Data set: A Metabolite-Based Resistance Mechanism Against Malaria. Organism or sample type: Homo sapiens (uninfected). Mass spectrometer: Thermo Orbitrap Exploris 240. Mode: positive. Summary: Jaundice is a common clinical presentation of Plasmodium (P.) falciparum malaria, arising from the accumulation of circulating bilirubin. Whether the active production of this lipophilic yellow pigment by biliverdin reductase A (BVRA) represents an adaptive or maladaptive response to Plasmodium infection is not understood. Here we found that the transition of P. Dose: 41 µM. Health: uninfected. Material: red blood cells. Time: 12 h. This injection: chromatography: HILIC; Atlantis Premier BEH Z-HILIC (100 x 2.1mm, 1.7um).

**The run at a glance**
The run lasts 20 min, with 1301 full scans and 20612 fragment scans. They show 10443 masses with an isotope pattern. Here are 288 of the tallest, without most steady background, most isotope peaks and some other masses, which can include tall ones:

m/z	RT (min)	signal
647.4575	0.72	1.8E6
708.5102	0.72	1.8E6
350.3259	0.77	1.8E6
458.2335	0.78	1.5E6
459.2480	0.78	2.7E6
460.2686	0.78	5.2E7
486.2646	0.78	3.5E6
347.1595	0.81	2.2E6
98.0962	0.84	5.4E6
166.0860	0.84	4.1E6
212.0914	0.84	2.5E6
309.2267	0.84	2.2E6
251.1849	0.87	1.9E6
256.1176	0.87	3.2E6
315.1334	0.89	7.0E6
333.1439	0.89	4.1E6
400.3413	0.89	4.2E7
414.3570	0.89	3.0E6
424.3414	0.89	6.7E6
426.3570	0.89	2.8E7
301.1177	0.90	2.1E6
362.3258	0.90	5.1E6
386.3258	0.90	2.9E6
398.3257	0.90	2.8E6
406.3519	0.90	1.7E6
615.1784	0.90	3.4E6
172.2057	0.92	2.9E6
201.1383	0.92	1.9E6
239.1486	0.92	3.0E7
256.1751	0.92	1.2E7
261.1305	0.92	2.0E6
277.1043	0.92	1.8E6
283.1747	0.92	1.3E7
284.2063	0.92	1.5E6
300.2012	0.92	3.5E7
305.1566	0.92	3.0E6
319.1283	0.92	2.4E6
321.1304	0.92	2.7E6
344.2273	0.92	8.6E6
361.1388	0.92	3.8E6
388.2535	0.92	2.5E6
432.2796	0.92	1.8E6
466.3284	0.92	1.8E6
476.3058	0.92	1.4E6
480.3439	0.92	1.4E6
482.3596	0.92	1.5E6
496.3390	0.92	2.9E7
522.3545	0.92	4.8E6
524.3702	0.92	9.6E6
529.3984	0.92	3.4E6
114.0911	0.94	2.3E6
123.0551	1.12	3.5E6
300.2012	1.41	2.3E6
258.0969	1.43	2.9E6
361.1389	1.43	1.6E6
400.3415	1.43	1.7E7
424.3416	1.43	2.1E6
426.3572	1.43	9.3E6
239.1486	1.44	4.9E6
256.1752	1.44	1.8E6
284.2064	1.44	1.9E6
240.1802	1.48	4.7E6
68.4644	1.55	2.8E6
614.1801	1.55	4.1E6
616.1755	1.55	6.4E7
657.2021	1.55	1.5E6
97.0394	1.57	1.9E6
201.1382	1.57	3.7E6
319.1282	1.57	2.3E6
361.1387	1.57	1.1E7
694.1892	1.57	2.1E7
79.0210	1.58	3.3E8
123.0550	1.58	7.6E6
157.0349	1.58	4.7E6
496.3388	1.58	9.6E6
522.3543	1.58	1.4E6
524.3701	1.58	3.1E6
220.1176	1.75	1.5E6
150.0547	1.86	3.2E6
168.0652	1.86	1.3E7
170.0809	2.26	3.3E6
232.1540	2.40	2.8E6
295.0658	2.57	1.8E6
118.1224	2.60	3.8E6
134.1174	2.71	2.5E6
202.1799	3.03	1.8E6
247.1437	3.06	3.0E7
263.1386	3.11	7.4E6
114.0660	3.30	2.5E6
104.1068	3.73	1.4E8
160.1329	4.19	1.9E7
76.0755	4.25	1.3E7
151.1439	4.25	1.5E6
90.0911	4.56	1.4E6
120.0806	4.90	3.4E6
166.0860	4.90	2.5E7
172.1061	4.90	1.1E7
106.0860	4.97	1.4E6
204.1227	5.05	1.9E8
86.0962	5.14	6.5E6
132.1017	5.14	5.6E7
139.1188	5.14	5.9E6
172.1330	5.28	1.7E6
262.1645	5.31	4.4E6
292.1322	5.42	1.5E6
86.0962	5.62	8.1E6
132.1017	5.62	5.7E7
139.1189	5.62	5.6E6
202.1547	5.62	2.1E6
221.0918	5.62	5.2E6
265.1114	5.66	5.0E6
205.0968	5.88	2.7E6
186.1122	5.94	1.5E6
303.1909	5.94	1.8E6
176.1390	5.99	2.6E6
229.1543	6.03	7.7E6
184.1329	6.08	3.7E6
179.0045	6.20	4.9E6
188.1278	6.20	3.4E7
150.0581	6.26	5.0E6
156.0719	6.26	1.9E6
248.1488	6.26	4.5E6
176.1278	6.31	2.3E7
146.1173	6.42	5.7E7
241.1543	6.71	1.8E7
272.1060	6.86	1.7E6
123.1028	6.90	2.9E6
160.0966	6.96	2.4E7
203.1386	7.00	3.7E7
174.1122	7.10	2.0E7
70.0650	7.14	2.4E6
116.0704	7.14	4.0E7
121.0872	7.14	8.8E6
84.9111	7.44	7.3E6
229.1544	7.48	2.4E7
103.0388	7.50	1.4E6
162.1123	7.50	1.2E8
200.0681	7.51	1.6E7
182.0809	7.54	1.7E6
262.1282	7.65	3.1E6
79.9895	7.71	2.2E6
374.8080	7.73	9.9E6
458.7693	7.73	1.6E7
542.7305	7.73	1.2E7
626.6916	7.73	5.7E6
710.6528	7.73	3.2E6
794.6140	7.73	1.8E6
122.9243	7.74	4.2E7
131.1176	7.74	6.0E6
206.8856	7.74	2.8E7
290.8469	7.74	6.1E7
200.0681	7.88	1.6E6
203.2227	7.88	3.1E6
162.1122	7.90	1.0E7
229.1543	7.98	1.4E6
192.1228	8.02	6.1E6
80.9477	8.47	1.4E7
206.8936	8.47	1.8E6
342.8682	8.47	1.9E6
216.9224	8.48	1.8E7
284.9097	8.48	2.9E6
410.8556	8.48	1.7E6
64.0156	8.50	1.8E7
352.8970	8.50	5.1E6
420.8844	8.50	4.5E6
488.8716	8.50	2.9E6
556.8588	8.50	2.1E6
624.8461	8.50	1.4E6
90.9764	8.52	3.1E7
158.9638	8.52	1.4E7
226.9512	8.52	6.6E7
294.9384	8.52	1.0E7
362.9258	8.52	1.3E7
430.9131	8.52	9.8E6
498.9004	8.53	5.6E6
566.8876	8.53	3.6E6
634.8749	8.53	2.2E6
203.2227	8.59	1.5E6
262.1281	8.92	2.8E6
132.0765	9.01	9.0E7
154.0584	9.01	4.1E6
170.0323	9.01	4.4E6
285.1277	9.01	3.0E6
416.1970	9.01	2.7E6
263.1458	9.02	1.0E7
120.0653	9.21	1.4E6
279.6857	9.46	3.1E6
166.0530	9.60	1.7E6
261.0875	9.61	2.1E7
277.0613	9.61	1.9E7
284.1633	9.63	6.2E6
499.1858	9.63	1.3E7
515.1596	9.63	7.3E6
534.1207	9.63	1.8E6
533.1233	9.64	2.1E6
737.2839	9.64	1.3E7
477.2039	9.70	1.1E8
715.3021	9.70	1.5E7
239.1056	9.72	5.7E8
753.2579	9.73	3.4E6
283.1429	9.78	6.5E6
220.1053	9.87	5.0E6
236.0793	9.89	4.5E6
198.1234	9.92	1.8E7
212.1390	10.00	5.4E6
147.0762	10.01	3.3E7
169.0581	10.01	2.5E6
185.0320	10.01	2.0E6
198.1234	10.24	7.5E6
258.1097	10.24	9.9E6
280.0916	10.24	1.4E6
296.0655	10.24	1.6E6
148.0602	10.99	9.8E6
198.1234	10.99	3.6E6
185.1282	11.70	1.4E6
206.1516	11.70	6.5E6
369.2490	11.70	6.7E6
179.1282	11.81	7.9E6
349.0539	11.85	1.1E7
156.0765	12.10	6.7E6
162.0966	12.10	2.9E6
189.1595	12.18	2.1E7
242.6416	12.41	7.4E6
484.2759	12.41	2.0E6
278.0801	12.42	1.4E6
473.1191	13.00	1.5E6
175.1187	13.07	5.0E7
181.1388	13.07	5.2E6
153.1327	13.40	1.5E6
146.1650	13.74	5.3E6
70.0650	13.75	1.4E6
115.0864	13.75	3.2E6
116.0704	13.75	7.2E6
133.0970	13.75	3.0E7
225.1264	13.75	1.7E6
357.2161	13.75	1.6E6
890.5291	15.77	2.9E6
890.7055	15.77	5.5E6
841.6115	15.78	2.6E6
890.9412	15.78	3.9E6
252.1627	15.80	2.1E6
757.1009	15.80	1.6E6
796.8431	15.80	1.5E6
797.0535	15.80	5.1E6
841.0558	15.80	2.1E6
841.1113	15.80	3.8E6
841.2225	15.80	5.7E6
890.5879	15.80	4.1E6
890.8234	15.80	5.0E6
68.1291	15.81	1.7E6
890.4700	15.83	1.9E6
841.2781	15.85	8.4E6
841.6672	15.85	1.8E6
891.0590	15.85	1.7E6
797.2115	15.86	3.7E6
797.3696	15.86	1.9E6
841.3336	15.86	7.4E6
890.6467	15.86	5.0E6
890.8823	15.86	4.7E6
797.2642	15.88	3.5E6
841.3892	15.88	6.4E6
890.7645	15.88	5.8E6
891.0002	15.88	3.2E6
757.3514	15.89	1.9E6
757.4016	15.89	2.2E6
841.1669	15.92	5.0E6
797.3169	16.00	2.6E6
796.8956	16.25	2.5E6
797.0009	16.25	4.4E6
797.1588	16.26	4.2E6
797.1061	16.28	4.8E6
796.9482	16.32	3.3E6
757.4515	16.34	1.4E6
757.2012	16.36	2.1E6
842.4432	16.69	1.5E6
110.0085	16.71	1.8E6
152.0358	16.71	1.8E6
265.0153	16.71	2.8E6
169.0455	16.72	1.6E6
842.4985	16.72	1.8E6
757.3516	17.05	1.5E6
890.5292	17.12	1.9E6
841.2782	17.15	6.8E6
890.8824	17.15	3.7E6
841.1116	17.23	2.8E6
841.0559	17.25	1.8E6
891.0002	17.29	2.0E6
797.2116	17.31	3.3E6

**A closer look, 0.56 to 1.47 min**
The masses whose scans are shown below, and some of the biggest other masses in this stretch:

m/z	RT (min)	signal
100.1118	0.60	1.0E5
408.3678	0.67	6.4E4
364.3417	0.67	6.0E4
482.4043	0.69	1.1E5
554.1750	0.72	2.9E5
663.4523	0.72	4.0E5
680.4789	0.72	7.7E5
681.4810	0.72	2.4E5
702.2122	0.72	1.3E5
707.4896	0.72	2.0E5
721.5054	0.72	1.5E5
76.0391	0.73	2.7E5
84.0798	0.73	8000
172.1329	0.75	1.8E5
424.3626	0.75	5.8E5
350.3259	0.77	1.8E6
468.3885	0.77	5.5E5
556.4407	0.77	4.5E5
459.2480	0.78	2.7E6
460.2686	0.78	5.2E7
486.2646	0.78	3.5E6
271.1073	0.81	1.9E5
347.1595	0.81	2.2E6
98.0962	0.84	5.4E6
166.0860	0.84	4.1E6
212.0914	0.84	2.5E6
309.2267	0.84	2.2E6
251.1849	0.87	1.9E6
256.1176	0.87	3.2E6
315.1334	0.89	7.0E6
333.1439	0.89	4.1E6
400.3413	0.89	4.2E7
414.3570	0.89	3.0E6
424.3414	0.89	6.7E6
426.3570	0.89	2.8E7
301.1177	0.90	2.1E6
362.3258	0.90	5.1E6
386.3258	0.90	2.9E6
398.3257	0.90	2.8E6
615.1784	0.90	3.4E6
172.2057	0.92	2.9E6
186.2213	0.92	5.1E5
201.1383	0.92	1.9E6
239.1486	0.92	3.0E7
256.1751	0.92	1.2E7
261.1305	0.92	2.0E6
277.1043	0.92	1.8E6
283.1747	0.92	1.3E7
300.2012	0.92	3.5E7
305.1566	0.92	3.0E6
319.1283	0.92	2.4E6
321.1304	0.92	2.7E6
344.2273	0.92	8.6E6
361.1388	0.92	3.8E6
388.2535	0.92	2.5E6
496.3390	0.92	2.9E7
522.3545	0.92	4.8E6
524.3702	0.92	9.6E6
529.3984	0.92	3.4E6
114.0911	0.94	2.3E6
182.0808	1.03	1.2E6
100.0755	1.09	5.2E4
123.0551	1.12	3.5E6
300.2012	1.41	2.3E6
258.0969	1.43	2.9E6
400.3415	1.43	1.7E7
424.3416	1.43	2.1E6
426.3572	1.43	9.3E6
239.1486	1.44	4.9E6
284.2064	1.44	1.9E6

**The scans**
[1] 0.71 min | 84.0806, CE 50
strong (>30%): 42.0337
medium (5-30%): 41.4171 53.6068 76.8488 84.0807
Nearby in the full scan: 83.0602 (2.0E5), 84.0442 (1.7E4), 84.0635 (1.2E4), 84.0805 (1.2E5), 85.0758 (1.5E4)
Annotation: Composition C5H10N+; not identified further. This scan alone may not settle the call. Estimated probability 0.98.
Peak formulas, by exact mass:
- 84.0807 = C5H10N+ precursor
- 42.0337 = C2H4N+ loss of C3H6
Possible structures for C5H9N [M+H]+ (probability):
- Pentanenitrile, CCCCC#N: 0.13
- other: 0.87

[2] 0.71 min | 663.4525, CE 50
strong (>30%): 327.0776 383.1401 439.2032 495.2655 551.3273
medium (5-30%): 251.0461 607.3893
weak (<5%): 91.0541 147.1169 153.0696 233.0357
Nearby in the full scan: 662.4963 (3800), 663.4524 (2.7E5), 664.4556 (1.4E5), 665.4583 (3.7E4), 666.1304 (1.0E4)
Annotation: [M+H]+ of C42H63O4P; probably Tris(2,4-di-tert-butylphenyl)phosphate, CC(C)(C)c1ccc(OP(=O)(Oc2ccc(C(C)(C)C)cc2C(C)(C)C)Oc2ccc(C(C)(C)C)cc2C(C)(C)C)c(C(C)(C)C)c1 or a near isomer. Estimated probability 0.79. Class: Organic phosphoric acids and derivatives.
Peak formulas, by exact mass:
- 607.3893 = C38H56O4P+ loss of C4H8
- 551.3273 = C34H48O4P+
- 495.2655 = C30H40O4P+
- 439.2032 = C26H32O4P+
- 383.1401 = C22H24O4P+
- 327.0776 = C18H16O4P+
- 251.0461 = C12H12O4P+
- 147.1169 = C11H15+
- 91.0541 = C7H7+
Possible structures for C42H63O4P [M+H]+ (probability):
- Tris(2,4-di-tert-butylphenyl)phosphate, CC(C)(C)c1ccc(OP(=O)(Oc2ccc(C(C)(C)C)cc2C(C)(C)C)Oc2ccc(C(C)(C)C)cc2C(C)(C)C)c(C(C)(C)C)c1: 0.46
- tris(3,5-ditert-butylphenyl) phosphate, CC(C)(C)c1cc(OP(=O)(Oc2cc(C(C)(C)C)cc(C(C)(C)C)c2)Oc2cc(C(C)(C)C)cc(C(C)(C)C)c2)cc(C(C)(C)C)c1: 0.05
- tris[2-(2,4,4-trimethylpentan-2-yl)phenyl] phosphate, CC(C)(C)CC(C)(C)c1ccccc1OP(=O)(Oc1ccccc1C(C)(C)CC(C)(C)C)Oc1ccccc1C(C)(C)CC(C)(C)C: 0.05
- other: 0.44

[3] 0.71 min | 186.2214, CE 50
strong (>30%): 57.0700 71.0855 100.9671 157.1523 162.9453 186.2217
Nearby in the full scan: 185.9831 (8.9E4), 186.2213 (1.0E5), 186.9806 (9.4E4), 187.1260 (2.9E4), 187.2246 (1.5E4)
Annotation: Composition C12H28N+; not identified further. The spectrum may be mixed.

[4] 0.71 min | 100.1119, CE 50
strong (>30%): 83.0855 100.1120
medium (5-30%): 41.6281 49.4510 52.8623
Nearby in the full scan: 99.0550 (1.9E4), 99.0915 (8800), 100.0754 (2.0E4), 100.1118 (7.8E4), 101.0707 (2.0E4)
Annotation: Composition C6H14N+; not identified further. This scan alone may not settle the call. Estimated probability 0.98.
Peak formulas, by exact mass:
- 100.1120 = C6H14N+ precursor
- 83.0855 = C6H11+ loss of NH3

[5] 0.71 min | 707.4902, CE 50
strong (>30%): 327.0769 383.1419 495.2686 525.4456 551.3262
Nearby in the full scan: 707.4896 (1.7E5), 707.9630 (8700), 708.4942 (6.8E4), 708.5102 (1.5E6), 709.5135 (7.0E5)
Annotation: Best ion formula, uncertain: C35H72NaO12+. Another ion of the same compound would help confirm this.

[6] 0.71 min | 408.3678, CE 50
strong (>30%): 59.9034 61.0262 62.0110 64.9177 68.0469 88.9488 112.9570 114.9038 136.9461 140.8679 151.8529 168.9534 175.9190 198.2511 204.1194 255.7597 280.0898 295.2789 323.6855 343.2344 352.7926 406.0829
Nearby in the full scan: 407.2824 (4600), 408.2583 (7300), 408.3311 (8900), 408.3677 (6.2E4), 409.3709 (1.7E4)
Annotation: Best ion formula, uncertain: C22H50NO5+. This scan alone may not settle the call. Some main peaks are unassigned, so the spectrum may be mixed.

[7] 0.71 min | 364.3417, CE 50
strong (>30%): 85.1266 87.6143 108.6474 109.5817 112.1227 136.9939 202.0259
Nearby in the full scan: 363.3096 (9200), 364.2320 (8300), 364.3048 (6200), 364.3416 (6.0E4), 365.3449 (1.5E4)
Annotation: Composition C20H46NO4+; not identified further. This scan alone may not settle the call. Some main peaks are unassigned, so the spectrum may be mixed.

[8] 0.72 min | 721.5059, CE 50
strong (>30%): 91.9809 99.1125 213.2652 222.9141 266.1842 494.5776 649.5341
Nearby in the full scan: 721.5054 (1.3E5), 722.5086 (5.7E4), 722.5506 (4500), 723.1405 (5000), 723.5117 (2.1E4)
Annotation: Best ion formula, uncertain: C44H70N2O4P+. Another ion of the same compound would help confirm this. Some main peaks are unassigned, so the spectrum may be mixed.

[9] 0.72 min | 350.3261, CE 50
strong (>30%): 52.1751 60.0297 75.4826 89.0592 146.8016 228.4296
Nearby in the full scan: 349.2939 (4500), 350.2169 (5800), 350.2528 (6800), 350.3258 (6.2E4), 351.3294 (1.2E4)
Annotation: Best ion formula, uncertain: C19H44NO4+. This scan alone may not settle the call. Some main peaks are unassigned, so the spectrum may be mixed.

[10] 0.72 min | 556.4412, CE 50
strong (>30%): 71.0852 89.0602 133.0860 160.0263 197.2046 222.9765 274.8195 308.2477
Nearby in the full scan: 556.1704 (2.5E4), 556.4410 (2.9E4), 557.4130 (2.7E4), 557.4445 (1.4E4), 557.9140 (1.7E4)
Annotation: [M+NH4]+ of C28H58O9; a weak lead is Octaethylene glycol monododecyl ether, CCCCCCCCCCCCOCCOCCOCCOCCOCCOCCOCCOCCO or something close to it. Some main peaks are unassigned, so the spectrum may be mixed.

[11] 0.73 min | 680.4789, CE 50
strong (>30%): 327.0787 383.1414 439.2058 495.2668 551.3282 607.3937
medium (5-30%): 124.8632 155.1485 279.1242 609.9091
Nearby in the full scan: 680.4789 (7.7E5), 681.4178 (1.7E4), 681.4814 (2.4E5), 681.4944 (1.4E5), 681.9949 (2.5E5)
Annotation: Likely Tris(2,4-di-tert-butylphenyl)phosphate, CC(C)(C)c1ccc(OP(=O)(Oc2ccc(C(C)(C)C)cc2C(C)(C)C)Oc2ccc(C(C)(C)C)cc2C(C)(C)C)c(C(C)(C)C)c1 (C42H63O4P, [M+NH4]+). Estimated probability 0.78. Class: Organic phosphoric acids and derivatives.
Peak formulas, by exact mass:
- 551.3282 = C34H48O4P+
- 495.2668 = C30H40O4P+
- 383.1414 = C22H24O4P+
- 327.0787 = C18H16O4P+
Possible structures for C42H63O4P [M+NH4]+ (probability):
- Tris(2,4-di-tert-butylphenyl)phosphate, CC(C)(C)c1ccc(OP(=O)(Oc2ccc(C(C)(C)C)cc2C(C)(C)C)Oc2ccc(C(C)(C)C)cc2C(C)(C)C)c(C(C)(C)C)c1: 0.78
- other: 0.22

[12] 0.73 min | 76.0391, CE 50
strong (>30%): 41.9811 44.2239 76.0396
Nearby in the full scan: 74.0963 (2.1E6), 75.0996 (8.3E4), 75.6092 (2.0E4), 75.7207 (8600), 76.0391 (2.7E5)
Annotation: Best ion formula, uncertain: C2H6NO2+. This scan alone may not settle the call.

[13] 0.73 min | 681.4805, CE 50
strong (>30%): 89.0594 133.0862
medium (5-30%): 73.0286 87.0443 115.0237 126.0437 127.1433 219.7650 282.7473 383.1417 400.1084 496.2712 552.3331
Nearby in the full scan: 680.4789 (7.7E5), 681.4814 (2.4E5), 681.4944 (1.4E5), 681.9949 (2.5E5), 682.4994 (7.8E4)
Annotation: Best ion formula, uncertain: C42H67NO4P+. What was isolated is the M+1 isotope of that ion.

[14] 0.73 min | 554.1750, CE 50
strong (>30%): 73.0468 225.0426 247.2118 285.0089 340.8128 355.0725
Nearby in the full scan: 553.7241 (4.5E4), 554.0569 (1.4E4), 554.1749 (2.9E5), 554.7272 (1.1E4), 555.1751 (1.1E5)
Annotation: Reads as siloxane background ion. Estimated probability 0.95.

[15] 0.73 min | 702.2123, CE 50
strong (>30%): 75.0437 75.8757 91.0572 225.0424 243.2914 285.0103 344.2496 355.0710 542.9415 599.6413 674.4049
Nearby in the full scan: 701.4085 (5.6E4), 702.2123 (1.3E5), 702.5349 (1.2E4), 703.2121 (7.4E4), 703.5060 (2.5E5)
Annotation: Reads as siloxane background ion. This scan alone may not settle the call. Estimated probability 0.93.

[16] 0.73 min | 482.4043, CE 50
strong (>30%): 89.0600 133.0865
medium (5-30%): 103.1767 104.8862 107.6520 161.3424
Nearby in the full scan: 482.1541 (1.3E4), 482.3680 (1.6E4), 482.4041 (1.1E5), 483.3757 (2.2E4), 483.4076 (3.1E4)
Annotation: Ion C25H56NO7+, likely [M+NH4]+ of C25H52O7; structure open. Estimated probability 0.90. Class: Organooxygen compounds. This scan alone may not settle the call.
Possible structures for C25H52O7 [M+NH4]+ (probability):
- CCCCCCCCCCCCCOCCOCCOCCOCCOCCOCCO: 0.44
- CC(C)CCCCCCCCCCOCCOCCOCCOCCOCCOCCO: 0.05
- other: 0.51

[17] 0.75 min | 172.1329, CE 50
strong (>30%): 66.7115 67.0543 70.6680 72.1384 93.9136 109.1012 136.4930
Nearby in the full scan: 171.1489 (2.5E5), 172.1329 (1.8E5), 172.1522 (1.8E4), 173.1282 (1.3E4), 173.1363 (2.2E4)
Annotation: Composition C9H18NO2+; not identified further. Estimated probability 0.99.
Peak formulas, by exact mass:
- 109.1012 = C8H13+ loss of CH5NO2
- 67.0543 = C5H7+

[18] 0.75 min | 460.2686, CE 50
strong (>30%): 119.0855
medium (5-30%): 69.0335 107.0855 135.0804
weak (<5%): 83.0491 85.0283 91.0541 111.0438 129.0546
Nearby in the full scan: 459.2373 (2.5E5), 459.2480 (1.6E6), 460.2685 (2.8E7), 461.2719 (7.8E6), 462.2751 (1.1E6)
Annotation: Best ion formula, uncertain: C26H38NO6+. This scan alone may not settle the call. Estimated probability 0.70.
Peak formulas, by exact mass:
- 135.0804 = C9H11O+
- 119.0855 = C9H11+
- 107.0855 = C8H11+
- 69.0335 = C4H5O+

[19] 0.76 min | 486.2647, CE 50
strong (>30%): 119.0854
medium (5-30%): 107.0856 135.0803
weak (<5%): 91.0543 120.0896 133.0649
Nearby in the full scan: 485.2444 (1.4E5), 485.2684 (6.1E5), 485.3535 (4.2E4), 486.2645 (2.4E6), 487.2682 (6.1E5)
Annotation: Small ions: 135.0803 C9H11O+, 119.0854 C9H11+, 107.0856 C8H11+. Tentative formulas, best first: C19H40N3O11+, score 0.10. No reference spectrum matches.

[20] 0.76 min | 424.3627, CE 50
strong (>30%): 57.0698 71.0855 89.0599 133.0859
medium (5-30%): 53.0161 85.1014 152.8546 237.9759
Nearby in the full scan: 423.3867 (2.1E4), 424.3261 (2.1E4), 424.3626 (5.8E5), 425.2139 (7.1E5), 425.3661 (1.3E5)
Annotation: [M+NH4]+ of C22H46O6; probably Laureth-5, CCCCCCCCCCCCOCCOCCOCCOCCOCCO or a near isomer. Estimated probability 0.72. Class: Organooxygen compounds.
Peak formulas, by exact mass:
- 85.1014 = C6H13+
- 71.0855 = C5H11+
- 57.0698 = C4H9+

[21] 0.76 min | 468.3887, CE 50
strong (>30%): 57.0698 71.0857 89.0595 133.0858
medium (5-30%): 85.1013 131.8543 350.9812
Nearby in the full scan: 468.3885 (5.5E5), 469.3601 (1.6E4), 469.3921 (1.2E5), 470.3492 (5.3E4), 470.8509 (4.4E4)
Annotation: [M+NH4]+ of C24H50O7; a weak lead is Hexaethylene glycol monododecyl ether, CCCCCCCCCCCCOCCOCCOCCOCCOCCOCCO or something close to it. Estimated probability 0.59. Class: Organooxygen compounds.
Peak formulas, by exact mass:
- 85.1013 = C6H13+
- 71.0857 = C5H11+
- 57.0698 = C4H9+

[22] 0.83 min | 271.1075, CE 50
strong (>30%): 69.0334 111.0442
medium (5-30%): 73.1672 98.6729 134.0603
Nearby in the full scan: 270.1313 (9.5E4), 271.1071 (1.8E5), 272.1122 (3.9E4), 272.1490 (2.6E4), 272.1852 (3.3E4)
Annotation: Composition C15H15N2O3+; not identified further. Estimated probability 0.97.
Peak formulas, by exact mass:
- 134.0603 = C8H8NO+
- 111.0442 = C6H7O2+
- 69.0334 = C4H5O+

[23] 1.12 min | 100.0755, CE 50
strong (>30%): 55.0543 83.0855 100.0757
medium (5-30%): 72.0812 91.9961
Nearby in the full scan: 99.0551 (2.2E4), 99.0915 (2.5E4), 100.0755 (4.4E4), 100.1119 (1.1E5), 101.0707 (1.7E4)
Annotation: Composition C5H10NO+; not identified further. The spectrum may be mixed.

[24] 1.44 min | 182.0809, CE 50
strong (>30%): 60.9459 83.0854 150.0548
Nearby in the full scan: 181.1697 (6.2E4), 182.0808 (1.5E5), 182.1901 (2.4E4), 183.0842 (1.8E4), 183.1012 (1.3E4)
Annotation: Ion C9H12NO3+, likely [M+H]+ of C9H11NO3; structure open. Estimated probability 0.79.
Peak formulas, by exact mass:
- 150.0548 = C8H8NO2+ loss of CH4O
- 83.0854 = C6H11+ loss of C3HNO3

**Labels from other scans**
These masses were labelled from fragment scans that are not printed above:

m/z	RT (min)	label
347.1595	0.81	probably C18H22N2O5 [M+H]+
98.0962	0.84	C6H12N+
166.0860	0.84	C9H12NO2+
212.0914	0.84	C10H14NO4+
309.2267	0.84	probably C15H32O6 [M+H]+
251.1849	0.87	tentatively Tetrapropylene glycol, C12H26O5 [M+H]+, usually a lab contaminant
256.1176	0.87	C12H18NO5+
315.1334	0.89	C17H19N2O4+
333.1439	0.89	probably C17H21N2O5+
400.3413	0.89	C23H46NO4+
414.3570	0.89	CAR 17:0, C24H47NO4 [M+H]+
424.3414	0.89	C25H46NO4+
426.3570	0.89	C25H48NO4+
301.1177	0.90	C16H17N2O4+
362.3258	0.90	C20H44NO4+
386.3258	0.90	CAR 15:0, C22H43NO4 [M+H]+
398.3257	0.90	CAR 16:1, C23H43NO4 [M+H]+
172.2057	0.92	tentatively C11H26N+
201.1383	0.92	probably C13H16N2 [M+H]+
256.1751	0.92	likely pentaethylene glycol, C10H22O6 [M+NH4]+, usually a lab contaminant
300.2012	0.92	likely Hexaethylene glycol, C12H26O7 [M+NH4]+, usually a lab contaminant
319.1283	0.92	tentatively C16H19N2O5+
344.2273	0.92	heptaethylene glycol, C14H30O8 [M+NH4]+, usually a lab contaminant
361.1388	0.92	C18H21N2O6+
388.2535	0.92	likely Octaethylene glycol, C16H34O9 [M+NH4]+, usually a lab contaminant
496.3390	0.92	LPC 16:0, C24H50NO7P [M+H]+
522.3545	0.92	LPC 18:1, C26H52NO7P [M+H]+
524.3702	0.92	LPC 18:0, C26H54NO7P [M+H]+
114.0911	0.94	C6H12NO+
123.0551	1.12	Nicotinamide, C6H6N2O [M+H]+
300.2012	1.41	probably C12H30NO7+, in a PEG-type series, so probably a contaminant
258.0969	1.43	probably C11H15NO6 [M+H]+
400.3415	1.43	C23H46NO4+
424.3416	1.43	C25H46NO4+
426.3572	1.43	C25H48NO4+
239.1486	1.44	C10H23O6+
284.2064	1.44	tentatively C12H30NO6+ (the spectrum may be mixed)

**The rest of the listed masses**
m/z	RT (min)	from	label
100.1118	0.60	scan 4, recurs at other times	probably C6H14N+ (perhaps background, or a peak's tail)
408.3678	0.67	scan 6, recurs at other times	tentatively C22H50NO5+ (the spectrum may be mixed) (perhaps background, or a peak's tail)
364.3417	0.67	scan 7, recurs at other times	probably C20H46NO4+ (the spectrum may be mixed) (perhaps background, or a peak's tail)
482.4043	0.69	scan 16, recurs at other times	probably C25H52O7 [M+NH4]+ (perhaps background, or a peak's tail)
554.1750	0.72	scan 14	probably a siloxane background ion
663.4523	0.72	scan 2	likely Tris(2,4-di-tert-butylphenyl)phosphate or an isomer, C42H63O4P [M+H]+, usually a lab contaminant
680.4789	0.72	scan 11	likely Tris(2,4-di-tert-butylphenyl)phosphate, C42H63O4P [M+NH4]+, usually a lab contaminant
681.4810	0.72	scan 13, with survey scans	probably an isotope peak of 680.4789
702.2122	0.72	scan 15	probably a siloxane background ion
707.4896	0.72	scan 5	tentatively C35H72NaO12+
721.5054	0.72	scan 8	tentatively C44H70N2O4P+ (the spectrum may be mixed)
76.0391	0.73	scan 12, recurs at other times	tentatively C2H6NO2+ (perhaps background, or a peak's tail)
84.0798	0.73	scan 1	probably C5H10N+
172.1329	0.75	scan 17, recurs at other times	C9H18NO2+ (perhaps background, or a peak's tail)
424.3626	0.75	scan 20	likely Laureth-5 or an isomer, C22H46O6 [M+NH4]+, usually a lab contaminant
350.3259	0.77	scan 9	tentatively C19H44NO4+ (the spectrum may be mixed)
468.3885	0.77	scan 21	tentatively Hexaethylene glycol monododecyl ether or an isomer, C24H50O7 [M+NH4]+, usually a lab contaminant
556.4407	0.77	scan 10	tentatively Octaethylene glycol monododecyl ether or an isomer, C28H58O9 [M+NH4]+ (the spectrum may be mixed), usually a lab contaminant
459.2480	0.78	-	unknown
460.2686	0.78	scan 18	tentatively C26H38NO6+
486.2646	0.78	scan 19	unknown
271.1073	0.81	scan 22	C15H15N2O3+
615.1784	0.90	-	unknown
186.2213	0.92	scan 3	probably C12H28N+ (the spectrum may be mixed)
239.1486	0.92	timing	probably [M+H]+ of the molecule that gives 256.1751 (likely pentaethylene glycol), usually a lab contaminant
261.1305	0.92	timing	probably [M+Na]+ of the molecule that gives 256.1751 (likely pentaethylene glycol), usually a lab contaminant
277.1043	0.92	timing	probably [M+K]+ of the molecule that gives 256.1751 (likely pentaethylene glycol), usually a lab contaminant
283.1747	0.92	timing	probably [M+H]+ of the molecule that gives 300.2012 (likely Hexaethylene glycol), usually a lab contaminant
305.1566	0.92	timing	probably [M+Na]+ of the molecule that gives 300.2012 (likely Hexaethylene glycol), usually a lab contaminant
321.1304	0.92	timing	probably [M+K]+ of the molecule that gives 300.2012 (likely Hexaethylene glycol), usually a lab contaminant
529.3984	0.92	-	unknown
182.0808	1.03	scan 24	probably C9H11NO3 [M+H]+
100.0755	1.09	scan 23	probably C5H10NO+ (the spectrum may be mixed)

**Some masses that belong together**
- At 0.92 min, 4 masses probably come from one molecule, likely Hexaethylene glycol (C12H26O7), usually a lab contaminant: 300.2012 [M+NH4]+, 283.1747 [M+H]+, 305.1566 [M+Na]+ and 321.1304 [M+K]+.
- At 0.92 min, 4 masses probably come from one molecule, likely pentaethylene glycol (C10H22O6), usually a lab contaminant: 256.1751 [M+NH4]+, 239.1486 [M+H]+, 261.1305 [M+Na]+ and 277.1043 [M+K]+.